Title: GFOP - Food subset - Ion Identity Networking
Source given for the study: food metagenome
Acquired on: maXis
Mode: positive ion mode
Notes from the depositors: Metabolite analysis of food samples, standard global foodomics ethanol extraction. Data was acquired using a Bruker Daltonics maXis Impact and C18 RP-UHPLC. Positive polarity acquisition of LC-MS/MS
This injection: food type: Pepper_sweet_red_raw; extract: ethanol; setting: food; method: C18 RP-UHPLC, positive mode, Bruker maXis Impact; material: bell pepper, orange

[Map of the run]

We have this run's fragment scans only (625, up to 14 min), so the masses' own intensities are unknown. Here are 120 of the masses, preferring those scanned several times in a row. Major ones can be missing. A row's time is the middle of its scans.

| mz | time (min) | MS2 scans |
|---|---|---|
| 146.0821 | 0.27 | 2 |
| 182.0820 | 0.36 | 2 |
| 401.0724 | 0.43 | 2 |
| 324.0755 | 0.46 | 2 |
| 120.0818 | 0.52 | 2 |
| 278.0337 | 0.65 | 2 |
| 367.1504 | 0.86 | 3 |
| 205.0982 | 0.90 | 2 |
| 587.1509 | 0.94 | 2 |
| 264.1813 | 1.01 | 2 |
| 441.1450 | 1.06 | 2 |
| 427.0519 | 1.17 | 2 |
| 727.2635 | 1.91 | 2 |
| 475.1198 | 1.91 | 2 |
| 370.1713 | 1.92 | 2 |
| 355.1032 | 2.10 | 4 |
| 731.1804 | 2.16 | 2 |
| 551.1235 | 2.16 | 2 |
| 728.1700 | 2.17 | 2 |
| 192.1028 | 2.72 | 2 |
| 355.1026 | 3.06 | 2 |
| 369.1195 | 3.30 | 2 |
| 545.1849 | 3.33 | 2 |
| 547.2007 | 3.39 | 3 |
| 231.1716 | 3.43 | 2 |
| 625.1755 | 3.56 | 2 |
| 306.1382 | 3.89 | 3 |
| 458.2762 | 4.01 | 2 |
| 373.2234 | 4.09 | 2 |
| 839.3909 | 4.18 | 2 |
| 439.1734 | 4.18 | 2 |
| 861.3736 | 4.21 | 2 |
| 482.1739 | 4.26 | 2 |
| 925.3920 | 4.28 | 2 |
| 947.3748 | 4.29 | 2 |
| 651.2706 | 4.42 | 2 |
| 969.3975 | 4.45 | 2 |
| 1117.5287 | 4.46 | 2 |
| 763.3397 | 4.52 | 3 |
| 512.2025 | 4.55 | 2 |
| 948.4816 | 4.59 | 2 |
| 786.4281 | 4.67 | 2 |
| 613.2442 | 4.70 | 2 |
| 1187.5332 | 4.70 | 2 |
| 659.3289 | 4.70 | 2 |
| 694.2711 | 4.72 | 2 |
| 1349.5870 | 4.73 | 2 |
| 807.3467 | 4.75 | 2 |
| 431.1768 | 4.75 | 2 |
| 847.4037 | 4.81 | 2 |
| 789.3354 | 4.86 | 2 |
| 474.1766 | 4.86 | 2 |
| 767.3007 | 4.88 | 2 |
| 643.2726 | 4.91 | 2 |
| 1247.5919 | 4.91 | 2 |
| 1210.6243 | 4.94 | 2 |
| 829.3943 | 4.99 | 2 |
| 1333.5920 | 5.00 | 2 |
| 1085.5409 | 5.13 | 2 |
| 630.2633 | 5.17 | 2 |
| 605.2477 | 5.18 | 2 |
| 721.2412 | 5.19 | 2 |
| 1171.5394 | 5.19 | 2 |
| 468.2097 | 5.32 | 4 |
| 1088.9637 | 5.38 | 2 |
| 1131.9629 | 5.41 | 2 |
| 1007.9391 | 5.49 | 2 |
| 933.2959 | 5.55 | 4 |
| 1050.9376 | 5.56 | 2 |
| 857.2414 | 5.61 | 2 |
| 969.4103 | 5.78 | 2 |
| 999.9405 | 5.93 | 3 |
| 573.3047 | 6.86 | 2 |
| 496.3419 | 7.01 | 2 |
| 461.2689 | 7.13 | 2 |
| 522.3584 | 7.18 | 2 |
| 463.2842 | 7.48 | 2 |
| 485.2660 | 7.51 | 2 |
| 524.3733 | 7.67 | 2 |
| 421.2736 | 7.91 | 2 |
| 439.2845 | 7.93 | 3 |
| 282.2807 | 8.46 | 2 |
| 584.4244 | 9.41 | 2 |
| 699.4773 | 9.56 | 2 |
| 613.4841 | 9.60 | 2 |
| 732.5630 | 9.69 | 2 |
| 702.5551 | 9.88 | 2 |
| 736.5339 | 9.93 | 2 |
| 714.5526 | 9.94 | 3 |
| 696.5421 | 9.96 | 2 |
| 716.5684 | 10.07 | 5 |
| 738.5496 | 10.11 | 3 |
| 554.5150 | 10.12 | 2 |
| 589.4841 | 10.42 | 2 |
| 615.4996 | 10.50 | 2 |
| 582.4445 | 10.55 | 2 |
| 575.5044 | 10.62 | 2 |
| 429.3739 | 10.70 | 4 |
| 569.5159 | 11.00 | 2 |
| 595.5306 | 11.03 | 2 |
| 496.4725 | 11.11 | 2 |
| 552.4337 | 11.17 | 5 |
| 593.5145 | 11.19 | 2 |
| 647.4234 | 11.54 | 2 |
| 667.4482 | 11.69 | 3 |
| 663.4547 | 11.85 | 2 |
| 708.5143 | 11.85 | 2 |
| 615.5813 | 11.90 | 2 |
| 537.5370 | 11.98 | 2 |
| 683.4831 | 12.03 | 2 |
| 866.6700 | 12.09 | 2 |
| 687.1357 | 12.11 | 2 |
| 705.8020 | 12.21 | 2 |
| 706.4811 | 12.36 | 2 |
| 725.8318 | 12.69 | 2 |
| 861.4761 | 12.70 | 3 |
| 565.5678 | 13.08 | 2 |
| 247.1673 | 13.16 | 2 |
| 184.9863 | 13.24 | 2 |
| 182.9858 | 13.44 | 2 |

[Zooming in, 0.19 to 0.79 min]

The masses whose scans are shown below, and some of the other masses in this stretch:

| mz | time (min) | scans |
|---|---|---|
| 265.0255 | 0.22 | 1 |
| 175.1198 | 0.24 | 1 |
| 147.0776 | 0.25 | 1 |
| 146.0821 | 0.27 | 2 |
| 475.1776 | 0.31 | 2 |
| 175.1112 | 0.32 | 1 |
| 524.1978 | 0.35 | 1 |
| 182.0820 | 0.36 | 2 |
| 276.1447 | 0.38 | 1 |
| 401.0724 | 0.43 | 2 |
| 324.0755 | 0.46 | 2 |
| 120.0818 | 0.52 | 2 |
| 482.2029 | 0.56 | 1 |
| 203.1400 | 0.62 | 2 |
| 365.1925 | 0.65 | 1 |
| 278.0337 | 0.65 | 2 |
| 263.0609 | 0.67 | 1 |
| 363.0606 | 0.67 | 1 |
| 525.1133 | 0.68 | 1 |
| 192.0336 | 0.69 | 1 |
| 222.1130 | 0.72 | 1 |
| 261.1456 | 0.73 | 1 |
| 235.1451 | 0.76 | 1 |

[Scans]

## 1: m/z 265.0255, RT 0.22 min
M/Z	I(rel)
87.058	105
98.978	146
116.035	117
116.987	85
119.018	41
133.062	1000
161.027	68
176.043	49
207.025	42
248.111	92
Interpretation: Reads as inorganic or metal-containing ion. A better scan would help confirm this. (p = 0.56)

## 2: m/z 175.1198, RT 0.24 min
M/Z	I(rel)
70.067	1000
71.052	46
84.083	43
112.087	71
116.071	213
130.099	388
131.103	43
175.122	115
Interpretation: Likely Arginine, NC(N)=NCCCC(N)C(=O)O (C6H14N4O2, [M+H]+). Some main peaks are unassigned, so the spectrum may be mixed.

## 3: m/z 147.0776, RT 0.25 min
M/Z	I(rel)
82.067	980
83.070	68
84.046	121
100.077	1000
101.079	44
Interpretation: Ion formula C5H11N2O3+; adduct and structure open.

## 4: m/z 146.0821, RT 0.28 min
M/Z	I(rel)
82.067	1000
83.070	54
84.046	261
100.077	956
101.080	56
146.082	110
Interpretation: Ion formula C6H12NO3+; adduct and structure open. (p = 0.98). Class: Carboxylic acids and derivatives. A better scan would help confirm this.
Fragment ions: 146.082: C6H12NO3+ precursor; 100.077: C5H10NO+; 84.046: C4H6NO+

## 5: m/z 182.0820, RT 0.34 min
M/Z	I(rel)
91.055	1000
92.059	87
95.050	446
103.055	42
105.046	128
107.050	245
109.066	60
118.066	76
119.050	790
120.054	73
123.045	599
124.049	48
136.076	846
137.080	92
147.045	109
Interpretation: Putatively Tyrosine (C9H11NO3, [M+H]+): NC(Cc1ccc(O)cc1)C(=O)O Regioisomers cannot be ruled out by MS2. Compound class: Carboxylic acids and derivatives.
Fragment ions: 147.045: C9H7O2+; 136.076: C8H10NO+ tyrosine immonium; 123.045: C7H7O2+; 119.050: C8H7O+; 118.066: C8H8N+; 109.066: C7H9O+ (piece *Cc1ccc(O)cc1); 107.050: C7H7O+ hydroxybenzyl; 103.055: C8H7+; 95.050: C6H7O+ (piece *c1ccc(O)cc1); 91.055: C7H7+ benzyl/tropylium

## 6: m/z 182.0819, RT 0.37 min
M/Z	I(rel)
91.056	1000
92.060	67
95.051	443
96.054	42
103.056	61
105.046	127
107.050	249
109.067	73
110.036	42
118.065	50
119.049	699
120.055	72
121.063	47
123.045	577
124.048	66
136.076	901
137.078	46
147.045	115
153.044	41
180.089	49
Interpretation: Neutral formula C9H11NO3 ([M+H]+); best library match Tyrosine, SMILES NC(Cc1ccc(O)cc1)C(=O)O. Compound class: Organic acids and derivatives > Carboxylic acids and derivatives.
Fragment ions: 147.045: C9H7O2+; 136.076: C8H10NO+ tyrosine immonium; 123.045: C7H7O2+; 119.049: C8H7O+; 107.050: C7H7O+ hydroxybenzyl; 95.051: C6H7O+ (piece *c1ccc(O)cc1); 91.056: C7H7+ benzyl/tropylium

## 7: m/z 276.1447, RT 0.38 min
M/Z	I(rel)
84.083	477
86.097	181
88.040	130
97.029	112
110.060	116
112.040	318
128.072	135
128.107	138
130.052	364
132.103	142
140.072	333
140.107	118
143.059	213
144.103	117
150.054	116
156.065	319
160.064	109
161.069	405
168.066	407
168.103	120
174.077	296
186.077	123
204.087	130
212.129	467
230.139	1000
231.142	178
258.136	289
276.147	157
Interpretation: Tentative composition C12H22NO6+. (p = 0.88). Class: Carboxylic acids and derivatives.
Fragment ions: 276.147: C12H22NO6+ precursor; 258.136: C12H20NO5+; 212.129: C11H18NO3+; 204.087: C8H14NO5+; 186.077: C8H12NO4+; 174.077: C7H12NO4+; 168.103: C9H14NO2+; 144.103: C7H14NO2+; 140.107: C8H14NO+; 140.072: C7H10NO2+; 132.103: C6H14NO2+; 130.052: C5H8NO3+; 128.107: C7H14NO+; 128.072: C6H10NO2+; 112.040: C5H6NO2+; 110.060: C6H8NO+; 97.029: C5H5O2+; 88.040: C3H6NO2+; 86.097: C5H12N+
Candidates for C12H23NO7 [M+H-H2O]+, with the chance of each: 0.20 CC(C)CC(NC(C=O)C(O)C(O)C(O)CO)C(=O)O; 0.80 something else

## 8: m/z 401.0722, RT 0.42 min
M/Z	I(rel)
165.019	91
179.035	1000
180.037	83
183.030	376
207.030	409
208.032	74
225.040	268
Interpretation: Tentative composition C16H17O12+. (p = 0.84).
Fragment ions: 225.040: C10H9O6+; 207.030: C10H7O5+; 183.030: C8H7O5+; 179.035: C9H7O4+; 165.019: C8H5O4+

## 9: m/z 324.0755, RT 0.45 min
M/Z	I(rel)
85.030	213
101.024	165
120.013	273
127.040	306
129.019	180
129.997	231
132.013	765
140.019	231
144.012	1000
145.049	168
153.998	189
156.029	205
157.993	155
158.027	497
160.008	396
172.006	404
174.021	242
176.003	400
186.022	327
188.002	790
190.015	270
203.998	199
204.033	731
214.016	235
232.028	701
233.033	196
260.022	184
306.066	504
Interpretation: Likely formula C11H17NO8S ([M+H]+, ion C11H18NO8S+). (p = 0.82).
Fragment ions: 306.066: C11H16NO7S+; 232.028: C8H10NO5S+; 204.033: C7H10NO4S+; 203.998: C6H6NO5S+; 188.002: C6H6NO4S+; 186.022: C7H8NO3S+; 176.003: C5H6NO4S+; 160.008: C5H6NO3S+; 158.027: C6H8NO2S+; 157.993: C5H4NO3S+; 156.029: C6H6NO4+; 153.998: C6H4NO2S+; 144.012: C5H6NO2S+; 140.019: C2H6NO6+; 132.013: C4H6NO2S+; 129.997: C4H4NO2S+; 129.019: C5H5O4+; 127.040: C6H7O3+; 101.024: C4H5O3+; 85.030: C4H5O2+

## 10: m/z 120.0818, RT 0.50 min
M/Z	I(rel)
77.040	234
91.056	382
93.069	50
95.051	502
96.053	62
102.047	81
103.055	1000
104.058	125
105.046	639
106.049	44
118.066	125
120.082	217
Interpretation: Ion formula C8H10N+; adduct and structure open. A better scan would help confirm this.

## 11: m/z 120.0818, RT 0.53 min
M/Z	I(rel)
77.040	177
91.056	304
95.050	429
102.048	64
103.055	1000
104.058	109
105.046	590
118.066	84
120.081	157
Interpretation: Ion formula C8H10N+; adduct and structure open. (p = 1.00).
Fragment ions: 120.081: C8H10N+ precursor; 103.055: C8H7+; 91.056: C7H7+; 77.040: C6H5+

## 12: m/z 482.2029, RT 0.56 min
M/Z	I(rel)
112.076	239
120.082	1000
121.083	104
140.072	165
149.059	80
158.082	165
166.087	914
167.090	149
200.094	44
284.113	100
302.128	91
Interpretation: Low-mass fragments fit 140.072 C7H10NO2+, 120.082 C8H10N+. Commonly read as 120.082 (phenylalanine immonium), though other structures fit.

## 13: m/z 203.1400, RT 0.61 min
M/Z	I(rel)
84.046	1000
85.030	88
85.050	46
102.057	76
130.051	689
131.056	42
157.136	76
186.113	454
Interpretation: Ion formula C9H19N2O3+; adduct and structure open. (p = 1.00). Class: Carboxylic acids and derivatives.
Fragment ions: 186.113: C9H16NO3+; 157.136: C8H17N2O+; 130.051: C5H8NO3+; 102.057: C4H8NO2+; 85.030: C4H5O2+

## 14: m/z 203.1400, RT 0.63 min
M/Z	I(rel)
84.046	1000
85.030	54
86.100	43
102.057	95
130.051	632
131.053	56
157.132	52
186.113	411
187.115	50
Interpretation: Likely formula C9H18N2O3 ([M+H]+, ion C9H19N2O3+). (p = 0.97). Class: Carboxylic acids and derivatives.
Fragment ions: 186.113: C9H16NO3+; 130.051: C5H8NO3+; 102.057: C4H8NO2+; 85.030: C4H5O2+; 84.046: C4H6NO+

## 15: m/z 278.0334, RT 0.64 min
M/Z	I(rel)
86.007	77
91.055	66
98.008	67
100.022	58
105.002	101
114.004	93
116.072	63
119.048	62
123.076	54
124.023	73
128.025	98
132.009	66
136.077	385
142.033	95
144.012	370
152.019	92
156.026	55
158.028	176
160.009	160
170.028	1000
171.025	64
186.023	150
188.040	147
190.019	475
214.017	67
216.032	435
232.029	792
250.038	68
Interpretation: Tentative composition C9H12NO7S+. (p = 0.86). Class: Carboxylic acids and derivatives.
Fragment ions: 232.029: C8H10NO5S+; 190.019: C6H8NO4S+; 186.023: C7H8NO3S+; 170.028: C7H8NO2S+; 158.028: C6H8NO2S+; 144.012: C5H6NO2S+; 142.033: C6H8NOS+; 136.077: C8H10NO+; 124.023: C6H6NS+; 116.072: C5H10NO2+; 105.002: C3H5O2S+; 100.022: C4H6NS+; 91.055: C7H7+; 86.007: C3H4NS+

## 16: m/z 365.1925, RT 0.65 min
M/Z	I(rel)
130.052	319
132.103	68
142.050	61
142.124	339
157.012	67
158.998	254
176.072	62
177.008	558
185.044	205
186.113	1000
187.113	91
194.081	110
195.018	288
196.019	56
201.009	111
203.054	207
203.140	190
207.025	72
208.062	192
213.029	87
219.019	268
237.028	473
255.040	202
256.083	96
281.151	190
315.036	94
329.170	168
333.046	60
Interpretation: Mass differences fit C6H10O5 to 203.140. Low-mass fragments fit 142.124 C8H16NO+, 142.050 C6H8NO3+, 130.052 C5H8NO3+.

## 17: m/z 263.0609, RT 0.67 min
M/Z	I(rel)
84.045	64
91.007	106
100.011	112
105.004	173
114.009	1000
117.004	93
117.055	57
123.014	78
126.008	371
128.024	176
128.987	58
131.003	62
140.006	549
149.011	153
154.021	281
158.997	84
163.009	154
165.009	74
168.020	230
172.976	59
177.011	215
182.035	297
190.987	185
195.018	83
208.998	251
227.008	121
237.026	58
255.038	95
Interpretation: Low-mass fragments fit 84.045 C4H6NO+.

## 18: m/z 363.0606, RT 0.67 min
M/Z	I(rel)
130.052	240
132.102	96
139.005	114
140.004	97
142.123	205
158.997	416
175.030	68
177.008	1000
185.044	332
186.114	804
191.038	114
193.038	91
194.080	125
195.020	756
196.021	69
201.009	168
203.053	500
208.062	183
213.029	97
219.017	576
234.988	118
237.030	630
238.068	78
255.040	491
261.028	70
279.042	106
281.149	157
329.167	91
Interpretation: Tentative formulas, best first: C13H16ClN2O8+, score 0.12. Mass differences fit C6H10O5 to 201.009.

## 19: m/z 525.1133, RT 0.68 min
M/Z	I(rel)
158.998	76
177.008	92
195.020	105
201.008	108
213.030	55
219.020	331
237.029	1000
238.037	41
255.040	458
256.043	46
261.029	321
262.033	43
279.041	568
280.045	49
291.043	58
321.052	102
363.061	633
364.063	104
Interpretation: Mass differences fit C6H10O5 to 363.061, C12H20O10 to 201.008.

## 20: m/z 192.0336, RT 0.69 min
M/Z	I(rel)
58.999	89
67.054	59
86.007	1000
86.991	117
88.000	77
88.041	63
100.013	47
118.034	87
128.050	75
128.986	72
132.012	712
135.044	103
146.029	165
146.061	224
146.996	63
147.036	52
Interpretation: Likely formula C6H9NO4S ([M+H]+, ion C6H10NO4S+). (p = 0.94). Class: Carboxylic acids and derivatives.
Fragment ions: 146.029: C5H8NO2S+; 132.012: C4H6NO2S+; 118.034: C4H8NOS+; 86.991: C3H3OS+; 86.007: C3H4NS+; 67.054: C5H7+

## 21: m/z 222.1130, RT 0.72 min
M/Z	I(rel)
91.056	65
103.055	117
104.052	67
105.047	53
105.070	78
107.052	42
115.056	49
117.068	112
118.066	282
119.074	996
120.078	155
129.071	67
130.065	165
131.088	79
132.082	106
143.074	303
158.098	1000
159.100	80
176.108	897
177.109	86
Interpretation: [M+H]+ of C12H15NO3; best candidate, uncertain: 2-(2-oxopropylamino)-3-phenylpropanoic acid, CC(=O)CNC(Cc1ccccc1)C(=O)O. (p = 0.63). Class: Carboxylic acids and derivatives.
Fragment ions: 176.108: C11H14NO+; 158.098: C11H12N+; 143.074: C10H9N+•; 132.082: C9H10N+; 129.071: C10H9+; 119.074: C8H9N+•; 118.066: C8H8N+; 105.070: C8H9+; 103.055: C8H7+; 91.056: C7H7+
Candidates for C12H15NO3 [M+H]+, with the chance of each: 0.63 2-(2-oxopropylamino)-3-phenylpropanoic acid, CC(=O)CNC(Cc1ccccc1)C(=O)O; 0.37 something else

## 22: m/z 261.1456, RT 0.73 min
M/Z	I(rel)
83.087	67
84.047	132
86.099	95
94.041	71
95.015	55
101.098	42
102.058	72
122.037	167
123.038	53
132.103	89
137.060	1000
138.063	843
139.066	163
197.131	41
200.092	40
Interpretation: Likely formula C11H20N2O5 ([M+H]+, ion C11H21N2O5+). (p = 0.79). Class: Carboxylic acids and derivatives. A better scan would help confirm this.
Fragment ions: 200.092: C9H14NO4+; 197.131: C10H17N2O2+; 137.060: C8H9O2+; 132.103: C6H14NO2+; 122.037: C7H6O2+•; 83.087: C6H11+
Candidates for C11H20N2O5 [M+H]+, with the chance of each: 0.07 Glu-Leu, CC(C)CC(NC(=O)C(N)CCC(=O)O)C(=O)O; 0.04 glutamylisoleucine, CCC(C)C(NC(=O)C(N)CCC(=O)O)C(=O)O; 0.04 gamma-Glu-Ile, CCC(C)C(NC(=O)CCC(N)C(=O)O)C(=O)O; 0.85 something else

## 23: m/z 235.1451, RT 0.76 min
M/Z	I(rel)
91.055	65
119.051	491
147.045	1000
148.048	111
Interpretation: Neutral formula C13H18N2O2 ([M+H]+); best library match Coumaroyl putrescin, SMILES NCCCCNC(=O)C=Cc1ccc(O)cc1. (Cinnamic acids and derivatives).
Fragment ions: 147.045: C9H7O2+ coumaroyl acylium; 119.051: C8H7O+ (piece *C=Cc1ccc(O)cc1); 91.055: C7H7+ benzyl/tropylium

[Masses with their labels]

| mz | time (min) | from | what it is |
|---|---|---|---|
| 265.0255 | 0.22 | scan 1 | probably an inorganic or metal-containing ion |
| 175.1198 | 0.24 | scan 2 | likely Arginine, C6H14N4O2 [M+H]+ (the spectrum may be mixed) |
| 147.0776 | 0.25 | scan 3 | probably C5H11N2O3+ |
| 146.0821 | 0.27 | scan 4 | probably C6H12NO3+ |
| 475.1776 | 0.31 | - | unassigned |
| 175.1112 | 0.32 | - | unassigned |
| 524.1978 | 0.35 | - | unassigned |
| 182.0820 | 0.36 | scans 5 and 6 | putatively Tyrosine, C9H11NO3 [M+H]+ |
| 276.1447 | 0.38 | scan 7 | tentatively C12H22NO6+ |
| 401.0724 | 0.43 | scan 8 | tentatively C16H17O12+ |
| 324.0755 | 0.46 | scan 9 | probably C11H17NO8S [M+H]+ |
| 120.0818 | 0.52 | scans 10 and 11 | probably C8H10N+ |
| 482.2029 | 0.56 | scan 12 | unassigned |
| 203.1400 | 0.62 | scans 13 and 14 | probably C9H18N2O3 [M+H]+ |
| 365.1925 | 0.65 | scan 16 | unassigned |
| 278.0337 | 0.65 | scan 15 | tentatively C9H12NO7S+ |
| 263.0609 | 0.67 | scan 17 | unassigned |
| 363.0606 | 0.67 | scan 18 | unassigned |
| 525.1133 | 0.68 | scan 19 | unassigned |
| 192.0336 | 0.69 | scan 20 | probably C6H9NO4S [M+H]+ |
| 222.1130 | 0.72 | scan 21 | tentatively 2-(2-oxopropylamino)-3-phenylpropanoic acid, C12H15NO3 [M+H]+ |
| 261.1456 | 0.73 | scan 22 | probably C11H20N2O5 [M+H]+ |
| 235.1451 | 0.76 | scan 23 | putatively Coumaroyl putrescin, C13H18N2O2 [M+H]+ |